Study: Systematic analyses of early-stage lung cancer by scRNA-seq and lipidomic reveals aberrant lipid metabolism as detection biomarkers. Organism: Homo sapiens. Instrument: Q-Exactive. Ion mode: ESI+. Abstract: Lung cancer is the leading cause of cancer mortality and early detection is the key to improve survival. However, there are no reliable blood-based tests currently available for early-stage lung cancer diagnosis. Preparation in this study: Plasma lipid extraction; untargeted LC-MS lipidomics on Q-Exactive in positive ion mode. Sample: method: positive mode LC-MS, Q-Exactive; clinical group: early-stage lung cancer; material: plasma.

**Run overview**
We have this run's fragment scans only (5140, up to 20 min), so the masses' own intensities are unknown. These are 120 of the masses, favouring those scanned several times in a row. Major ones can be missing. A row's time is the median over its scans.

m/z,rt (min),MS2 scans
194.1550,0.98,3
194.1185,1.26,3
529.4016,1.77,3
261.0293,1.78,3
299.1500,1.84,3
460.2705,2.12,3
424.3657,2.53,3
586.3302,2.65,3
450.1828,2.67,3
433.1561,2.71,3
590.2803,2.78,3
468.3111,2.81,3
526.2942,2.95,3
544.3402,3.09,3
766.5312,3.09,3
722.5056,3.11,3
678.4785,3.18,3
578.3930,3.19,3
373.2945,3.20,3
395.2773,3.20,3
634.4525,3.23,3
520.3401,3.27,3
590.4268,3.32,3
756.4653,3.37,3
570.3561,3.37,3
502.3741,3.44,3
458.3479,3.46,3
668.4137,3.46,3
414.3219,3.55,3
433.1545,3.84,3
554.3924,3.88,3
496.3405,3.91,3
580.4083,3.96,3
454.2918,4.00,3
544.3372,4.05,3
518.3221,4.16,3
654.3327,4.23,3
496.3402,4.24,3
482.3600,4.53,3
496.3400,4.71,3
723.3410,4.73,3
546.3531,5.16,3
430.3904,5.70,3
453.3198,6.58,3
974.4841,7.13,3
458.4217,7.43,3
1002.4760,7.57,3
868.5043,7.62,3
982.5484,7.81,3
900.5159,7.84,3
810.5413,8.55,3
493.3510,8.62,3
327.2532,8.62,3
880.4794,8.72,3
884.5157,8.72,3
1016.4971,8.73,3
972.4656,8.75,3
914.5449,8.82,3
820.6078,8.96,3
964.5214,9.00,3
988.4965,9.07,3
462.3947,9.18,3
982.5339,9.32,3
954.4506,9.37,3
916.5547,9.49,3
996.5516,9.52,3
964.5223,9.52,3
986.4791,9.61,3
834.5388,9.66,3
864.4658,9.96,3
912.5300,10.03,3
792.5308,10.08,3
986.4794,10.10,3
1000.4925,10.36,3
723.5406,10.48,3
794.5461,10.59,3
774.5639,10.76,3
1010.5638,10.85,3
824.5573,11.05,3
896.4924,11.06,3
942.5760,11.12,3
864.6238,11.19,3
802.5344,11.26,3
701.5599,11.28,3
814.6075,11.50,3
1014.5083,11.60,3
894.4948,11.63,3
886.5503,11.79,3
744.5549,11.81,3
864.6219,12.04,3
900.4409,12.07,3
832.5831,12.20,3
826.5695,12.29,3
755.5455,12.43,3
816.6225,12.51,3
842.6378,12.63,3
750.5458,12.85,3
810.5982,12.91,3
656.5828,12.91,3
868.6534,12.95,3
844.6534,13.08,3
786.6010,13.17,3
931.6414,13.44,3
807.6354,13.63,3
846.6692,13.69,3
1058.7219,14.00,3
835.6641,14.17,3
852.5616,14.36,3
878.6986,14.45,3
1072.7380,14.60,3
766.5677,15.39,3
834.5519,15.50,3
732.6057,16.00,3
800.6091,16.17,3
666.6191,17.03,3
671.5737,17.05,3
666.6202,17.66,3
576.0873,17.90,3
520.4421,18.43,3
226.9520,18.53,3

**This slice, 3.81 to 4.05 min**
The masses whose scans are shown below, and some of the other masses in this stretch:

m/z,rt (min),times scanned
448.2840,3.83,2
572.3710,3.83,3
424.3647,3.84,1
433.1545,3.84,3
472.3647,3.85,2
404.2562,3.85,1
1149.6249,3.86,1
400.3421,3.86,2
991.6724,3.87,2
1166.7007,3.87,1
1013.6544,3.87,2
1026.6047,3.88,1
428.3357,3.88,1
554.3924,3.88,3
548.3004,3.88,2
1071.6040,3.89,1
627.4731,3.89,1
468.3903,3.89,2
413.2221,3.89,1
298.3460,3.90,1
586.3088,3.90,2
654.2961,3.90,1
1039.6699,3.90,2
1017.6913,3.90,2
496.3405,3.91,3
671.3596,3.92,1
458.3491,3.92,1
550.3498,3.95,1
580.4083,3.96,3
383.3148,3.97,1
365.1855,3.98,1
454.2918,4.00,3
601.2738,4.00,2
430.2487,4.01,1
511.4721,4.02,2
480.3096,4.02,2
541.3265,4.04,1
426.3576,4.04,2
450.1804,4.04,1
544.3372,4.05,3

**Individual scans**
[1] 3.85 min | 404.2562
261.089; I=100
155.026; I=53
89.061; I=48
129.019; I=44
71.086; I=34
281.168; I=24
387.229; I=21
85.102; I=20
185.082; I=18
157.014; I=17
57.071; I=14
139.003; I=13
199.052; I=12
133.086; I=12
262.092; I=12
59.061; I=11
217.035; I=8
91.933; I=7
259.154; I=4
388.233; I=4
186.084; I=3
C21H39ClNO4+; most likely C21H35ClO4 as [M+NH4]+. No structure assigned. A better scan would help confirm this.
Ranked candidates for C21H35ClO4 [M+NH4]+: 2-[2-[2-(2-chloro-4-nonylphenoxy)ethoxy]ethoxy]ethanol, CCCCCCCCCc1ccc(OCCOCCOCCO)c(Cl)c1: 7% | CCCCCCC(C)(C)c1ccc(OCCOCCOCCO)c(Cl)c1 (in silico): 7% | other: 86%
Assigned peaks: 57.071 = C4H9+ | 71.086 = C5H11+ | 85.102 = C6H13+ | 129.019 = C5H5O4+ | 155.026 = C8H8ClO+ | 185.082 = C9H13O4+ | 199.052 = C10H12ClO2+ | 261.089 = C12H18ClO4+

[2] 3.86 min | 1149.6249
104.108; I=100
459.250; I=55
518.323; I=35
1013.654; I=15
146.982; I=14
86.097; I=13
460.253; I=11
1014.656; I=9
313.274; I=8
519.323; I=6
Fragments with one fitting formula: 104.108 C5H14NO+, 86.097 C5H12N+.

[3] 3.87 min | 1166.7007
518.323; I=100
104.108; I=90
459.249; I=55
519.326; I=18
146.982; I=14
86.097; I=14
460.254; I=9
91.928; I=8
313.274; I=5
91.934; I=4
Fragments with one fitting formula: 104.108 C5H14NO+, 86.097 C5H12N+.

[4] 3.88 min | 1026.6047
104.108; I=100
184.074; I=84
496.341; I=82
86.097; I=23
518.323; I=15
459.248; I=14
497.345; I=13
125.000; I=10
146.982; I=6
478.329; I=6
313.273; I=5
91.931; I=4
Fragments with one fitting formula: 104.108 C5H14NO+, 86.097 C5H12N+.

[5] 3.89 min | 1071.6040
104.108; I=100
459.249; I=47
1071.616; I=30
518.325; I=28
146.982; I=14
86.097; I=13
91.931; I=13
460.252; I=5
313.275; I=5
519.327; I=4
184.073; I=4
Fragments with one fitting formula: 104.108 C5H14NO+, 86.097 C5H12N+.

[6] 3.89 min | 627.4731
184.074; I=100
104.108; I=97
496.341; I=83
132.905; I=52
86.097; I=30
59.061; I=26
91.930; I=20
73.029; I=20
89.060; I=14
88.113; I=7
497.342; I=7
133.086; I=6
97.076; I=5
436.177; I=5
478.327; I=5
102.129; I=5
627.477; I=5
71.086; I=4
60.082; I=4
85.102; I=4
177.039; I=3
C31H68N2O8P+; most likely C31H64NO8P as [M+NH4]+. No structure assigned. Likely class: Glycerophospholipids.
Ranked candidates for C31H64NO8P [M+NH4]+: CCCCCCCCCCCCCCCC(=O)OCC(COP(=O)([O-])OCC[N+](C)(C)C)OC(O)CCCCCC (in silico): 7% | CCCCCCCCCCCCCCCC(=O)OCC(COP(=O)([O-])OCC[N+](C)(C)C)OCCCCCCCO (in silico): 6% | other: 87%
Assigned peaks: 59.061 = C2H7N2+ | 71.086 = C5H11+ | 73.029 = C3H5O2+ | 86.097 = C5H12N+ | 88.113 = C5H14N+ | 97.076 = C5H9N2+ | 102.129 = C6H16N+ | 104.108 = C5H14NO+ | 184.074 = C5H15NO4P+ | 496.341 = C24H51NO7P+ | 627.477 = precursor

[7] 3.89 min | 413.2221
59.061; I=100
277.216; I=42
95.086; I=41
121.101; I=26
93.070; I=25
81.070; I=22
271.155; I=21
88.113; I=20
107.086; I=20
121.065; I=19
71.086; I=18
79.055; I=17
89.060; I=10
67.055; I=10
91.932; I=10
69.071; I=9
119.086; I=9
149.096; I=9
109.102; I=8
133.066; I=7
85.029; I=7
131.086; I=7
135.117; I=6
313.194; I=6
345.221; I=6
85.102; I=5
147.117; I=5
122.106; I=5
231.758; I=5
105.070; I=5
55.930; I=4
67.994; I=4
Fragments with one fitting formula: 147.117 C11H15+, 135.117 C10H15+, 131.086 C10H11+, 121.101 C9H13+, 119.086 C9H11+, 109.102 C8H13+, 107.086 C8H11+, 95.086 C7H11+, 93.070 C7H9+, 89.060 C4H9O2+, 88.113 C5H14N+, 85.102 C6H13+, 85.029 C4H5O2+, 81.070 C6H9+, 79.055 C6H7+, 71.086 C5H11+, 69.071 C5H9+, 67.055 C5H7+, 59.061 C2H7N2+.

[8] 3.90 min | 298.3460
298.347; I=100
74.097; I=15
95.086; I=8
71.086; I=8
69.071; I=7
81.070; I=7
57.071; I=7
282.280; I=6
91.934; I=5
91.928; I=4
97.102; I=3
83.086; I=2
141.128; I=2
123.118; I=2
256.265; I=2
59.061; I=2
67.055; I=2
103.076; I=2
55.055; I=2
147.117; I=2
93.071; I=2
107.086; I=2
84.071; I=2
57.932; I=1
Ion formula probably C20H44N+.

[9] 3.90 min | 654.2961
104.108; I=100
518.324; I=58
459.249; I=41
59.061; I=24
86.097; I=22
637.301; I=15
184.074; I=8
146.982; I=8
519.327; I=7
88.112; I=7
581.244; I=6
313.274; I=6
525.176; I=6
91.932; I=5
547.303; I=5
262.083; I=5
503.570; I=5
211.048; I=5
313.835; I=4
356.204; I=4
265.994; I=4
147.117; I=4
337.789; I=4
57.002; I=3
Fragments with one fitting formula: 104.108 C5H14NO+, 88.112 C5H14N+, 86.097 C5H12N+, 59.061 C2H7N2+.

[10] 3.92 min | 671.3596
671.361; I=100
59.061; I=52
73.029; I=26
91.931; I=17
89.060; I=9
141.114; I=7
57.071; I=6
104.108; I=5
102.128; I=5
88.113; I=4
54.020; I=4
Fragments with one fitting formula: 141.114 C6H13N4+, 104.108 C5H14NO+, 102.128 C6H16N+, 89.060 C4H9O2+, 88.113 C5H14N+, 73.029 C3H5O2+, 59.061 C2H7N2+, 57.071 C4H9+.

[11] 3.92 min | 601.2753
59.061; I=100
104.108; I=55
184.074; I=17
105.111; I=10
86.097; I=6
Fragments with one fitting formula: 104.108 C5H14NO+, 86.097 C5H12N+, 59.061 C2H7N2+.

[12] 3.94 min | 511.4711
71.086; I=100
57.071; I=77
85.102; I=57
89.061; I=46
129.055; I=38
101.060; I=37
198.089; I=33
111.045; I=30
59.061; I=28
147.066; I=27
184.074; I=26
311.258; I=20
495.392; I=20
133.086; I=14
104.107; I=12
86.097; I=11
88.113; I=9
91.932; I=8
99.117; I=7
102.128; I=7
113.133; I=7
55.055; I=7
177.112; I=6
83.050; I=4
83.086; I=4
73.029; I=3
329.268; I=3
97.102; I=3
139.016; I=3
Fragments with one fitting formula: 113.133 C8H17+, 104.107 C5H14NO+, 102.128 C6H16N+, 99.117 C7H15+, 89.061 C4H9O2+, 88.113 C5H14N+, 86.097 C5H12N+, 85.102 C6H13+, 71.086 C5H11+, 59.061 C2H7N2+, 57.071 C4H9+, 55.055 C4H7+.

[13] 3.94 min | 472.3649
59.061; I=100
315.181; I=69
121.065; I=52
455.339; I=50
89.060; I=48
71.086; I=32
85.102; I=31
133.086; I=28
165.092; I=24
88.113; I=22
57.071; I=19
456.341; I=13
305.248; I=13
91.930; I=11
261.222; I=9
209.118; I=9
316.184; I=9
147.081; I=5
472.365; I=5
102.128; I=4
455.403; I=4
Ion formula probably C26H50NO6+.
Assigned peaks: 57.071 = C4H9+ | 71.086 = C5H11+ | 85.102 = C6H13+ | 121.065 = C8H9O+ | 147.081 = C10H11O+ | 165.092 = C10H13O2+ | 209.118 = C12H17O3+ | 315.181 = C16H27O6+ | 455.339 = C26H47O6+ (loss of NH3) | 472.365 = precursor

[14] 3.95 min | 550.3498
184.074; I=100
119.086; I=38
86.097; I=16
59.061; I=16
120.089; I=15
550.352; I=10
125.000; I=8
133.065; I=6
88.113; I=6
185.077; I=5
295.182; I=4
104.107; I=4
Ion formula probably C27H53NO8P+. This spectrum alone may not be enough to confirm it.
Assigned peaks: 86.097 = C5H12N+ | 88.113 = C5H14N+ | 119.086 = C9H11+ | 125.000 = C2H6O4P+ | 133.065 = C9H9O+ | 184.074 = C5H15NO4P+ | 550.352 = precursor

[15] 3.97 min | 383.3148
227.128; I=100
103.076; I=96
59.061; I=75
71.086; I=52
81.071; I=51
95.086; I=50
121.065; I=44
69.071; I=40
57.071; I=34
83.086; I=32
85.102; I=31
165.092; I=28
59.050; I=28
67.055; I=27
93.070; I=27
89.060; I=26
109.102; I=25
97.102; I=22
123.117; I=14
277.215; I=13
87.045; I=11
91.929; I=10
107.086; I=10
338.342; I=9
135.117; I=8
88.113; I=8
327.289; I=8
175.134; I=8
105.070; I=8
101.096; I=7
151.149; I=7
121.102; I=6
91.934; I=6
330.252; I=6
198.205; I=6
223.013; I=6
Fragments with one fitting formula: 151.149 C11H19+, 135.117 C10H15+, 123.117 C9H15+, 121.102 C9H13+, 109.102 C8H13+, 107.086 C8H11+, 105.070 C8H9+, 97.102 C7H13+, 95.086 C7H11+, 93.070 C7H9+, 89.060 C4H9O2+, 88.113 C5H14N+, 87.045 C4H7O2+, 85.102 C6H13+, 83.086 C6H11+, 81.071 C6H9+, 71.086 C5H11+, 69.071 C5H9+, 67.055 C5H7+, 59.061 C2H7N2+, 59.050 C3H7O+, 57.071 C4H9+.

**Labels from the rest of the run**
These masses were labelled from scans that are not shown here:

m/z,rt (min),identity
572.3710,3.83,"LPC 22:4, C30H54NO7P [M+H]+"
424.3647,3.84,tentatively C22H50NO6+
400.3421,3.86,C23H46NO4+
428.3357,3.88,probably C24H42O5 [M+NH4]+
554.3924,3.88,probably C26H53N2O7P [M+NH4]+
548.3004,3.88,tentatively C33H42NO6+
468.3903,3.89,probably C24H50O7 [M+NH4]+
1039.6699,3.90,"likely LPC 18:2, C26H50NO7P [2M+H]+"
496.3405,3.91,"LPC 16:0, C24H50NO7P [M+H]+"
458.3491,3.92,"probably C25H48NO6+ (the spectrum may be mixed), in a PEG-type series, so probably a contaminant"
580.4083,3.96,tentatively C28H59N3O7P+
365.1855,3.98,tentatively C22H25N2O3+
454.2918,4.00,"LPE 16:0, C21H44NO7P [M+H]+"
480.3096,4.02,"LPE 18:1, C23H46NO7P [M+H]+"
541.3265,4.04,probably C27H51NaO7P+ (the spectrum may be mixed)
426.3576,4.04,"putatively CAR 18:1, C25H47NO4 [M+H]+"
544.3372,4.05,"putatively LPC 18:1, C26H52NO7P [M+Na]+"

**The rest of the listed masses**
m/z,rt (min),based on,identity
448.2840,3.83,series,"probably a PEG-type polymer or detergent, one of a series 44.026 Da apart in neutral mass"
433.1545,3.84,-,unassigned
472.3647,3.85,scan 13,tentatively C26H50NO6+
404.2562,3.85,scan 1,probably C21H35ClO4 [M+NH4]+
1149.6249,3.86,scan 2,unassigned
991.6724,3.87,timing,probably [2M+H]+ of the molecule that gives 496.3405 (LPC 16:0)
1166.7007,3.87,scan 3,unassigned
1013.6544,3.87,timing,probably [2M+Na]+ of the molecule that gives 496.3405 (LPC 16:0)
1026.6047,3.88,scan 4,unassigned
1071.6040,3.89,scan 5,unassigned
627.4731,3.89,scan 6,probably C31H64NO8P [M+NH4]+
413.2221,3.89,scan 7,unassigned
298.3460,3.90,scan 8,tentatively C20H44N+
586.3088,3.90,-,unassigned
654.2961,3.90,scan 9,unassigned
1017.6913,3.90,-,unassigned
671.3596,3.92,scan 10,unassigned
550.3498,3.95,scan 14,tentatively C27H53NO8P+
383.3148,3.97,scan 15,unassigned
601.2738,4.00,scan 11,unassigned
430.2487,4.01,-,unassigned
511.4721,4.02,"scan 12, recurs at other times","unassigned (perhaps background, or a peak's tail)"
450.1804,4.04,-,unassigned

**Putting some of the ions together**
- At 3.91 min, 3 masses probably come from one molecule, LPC 16:0 (C24H50NO7P): 496.3405 [M+H]+, 991.6724 [2M+H]+ and 1013.6544 [2M+Na]+.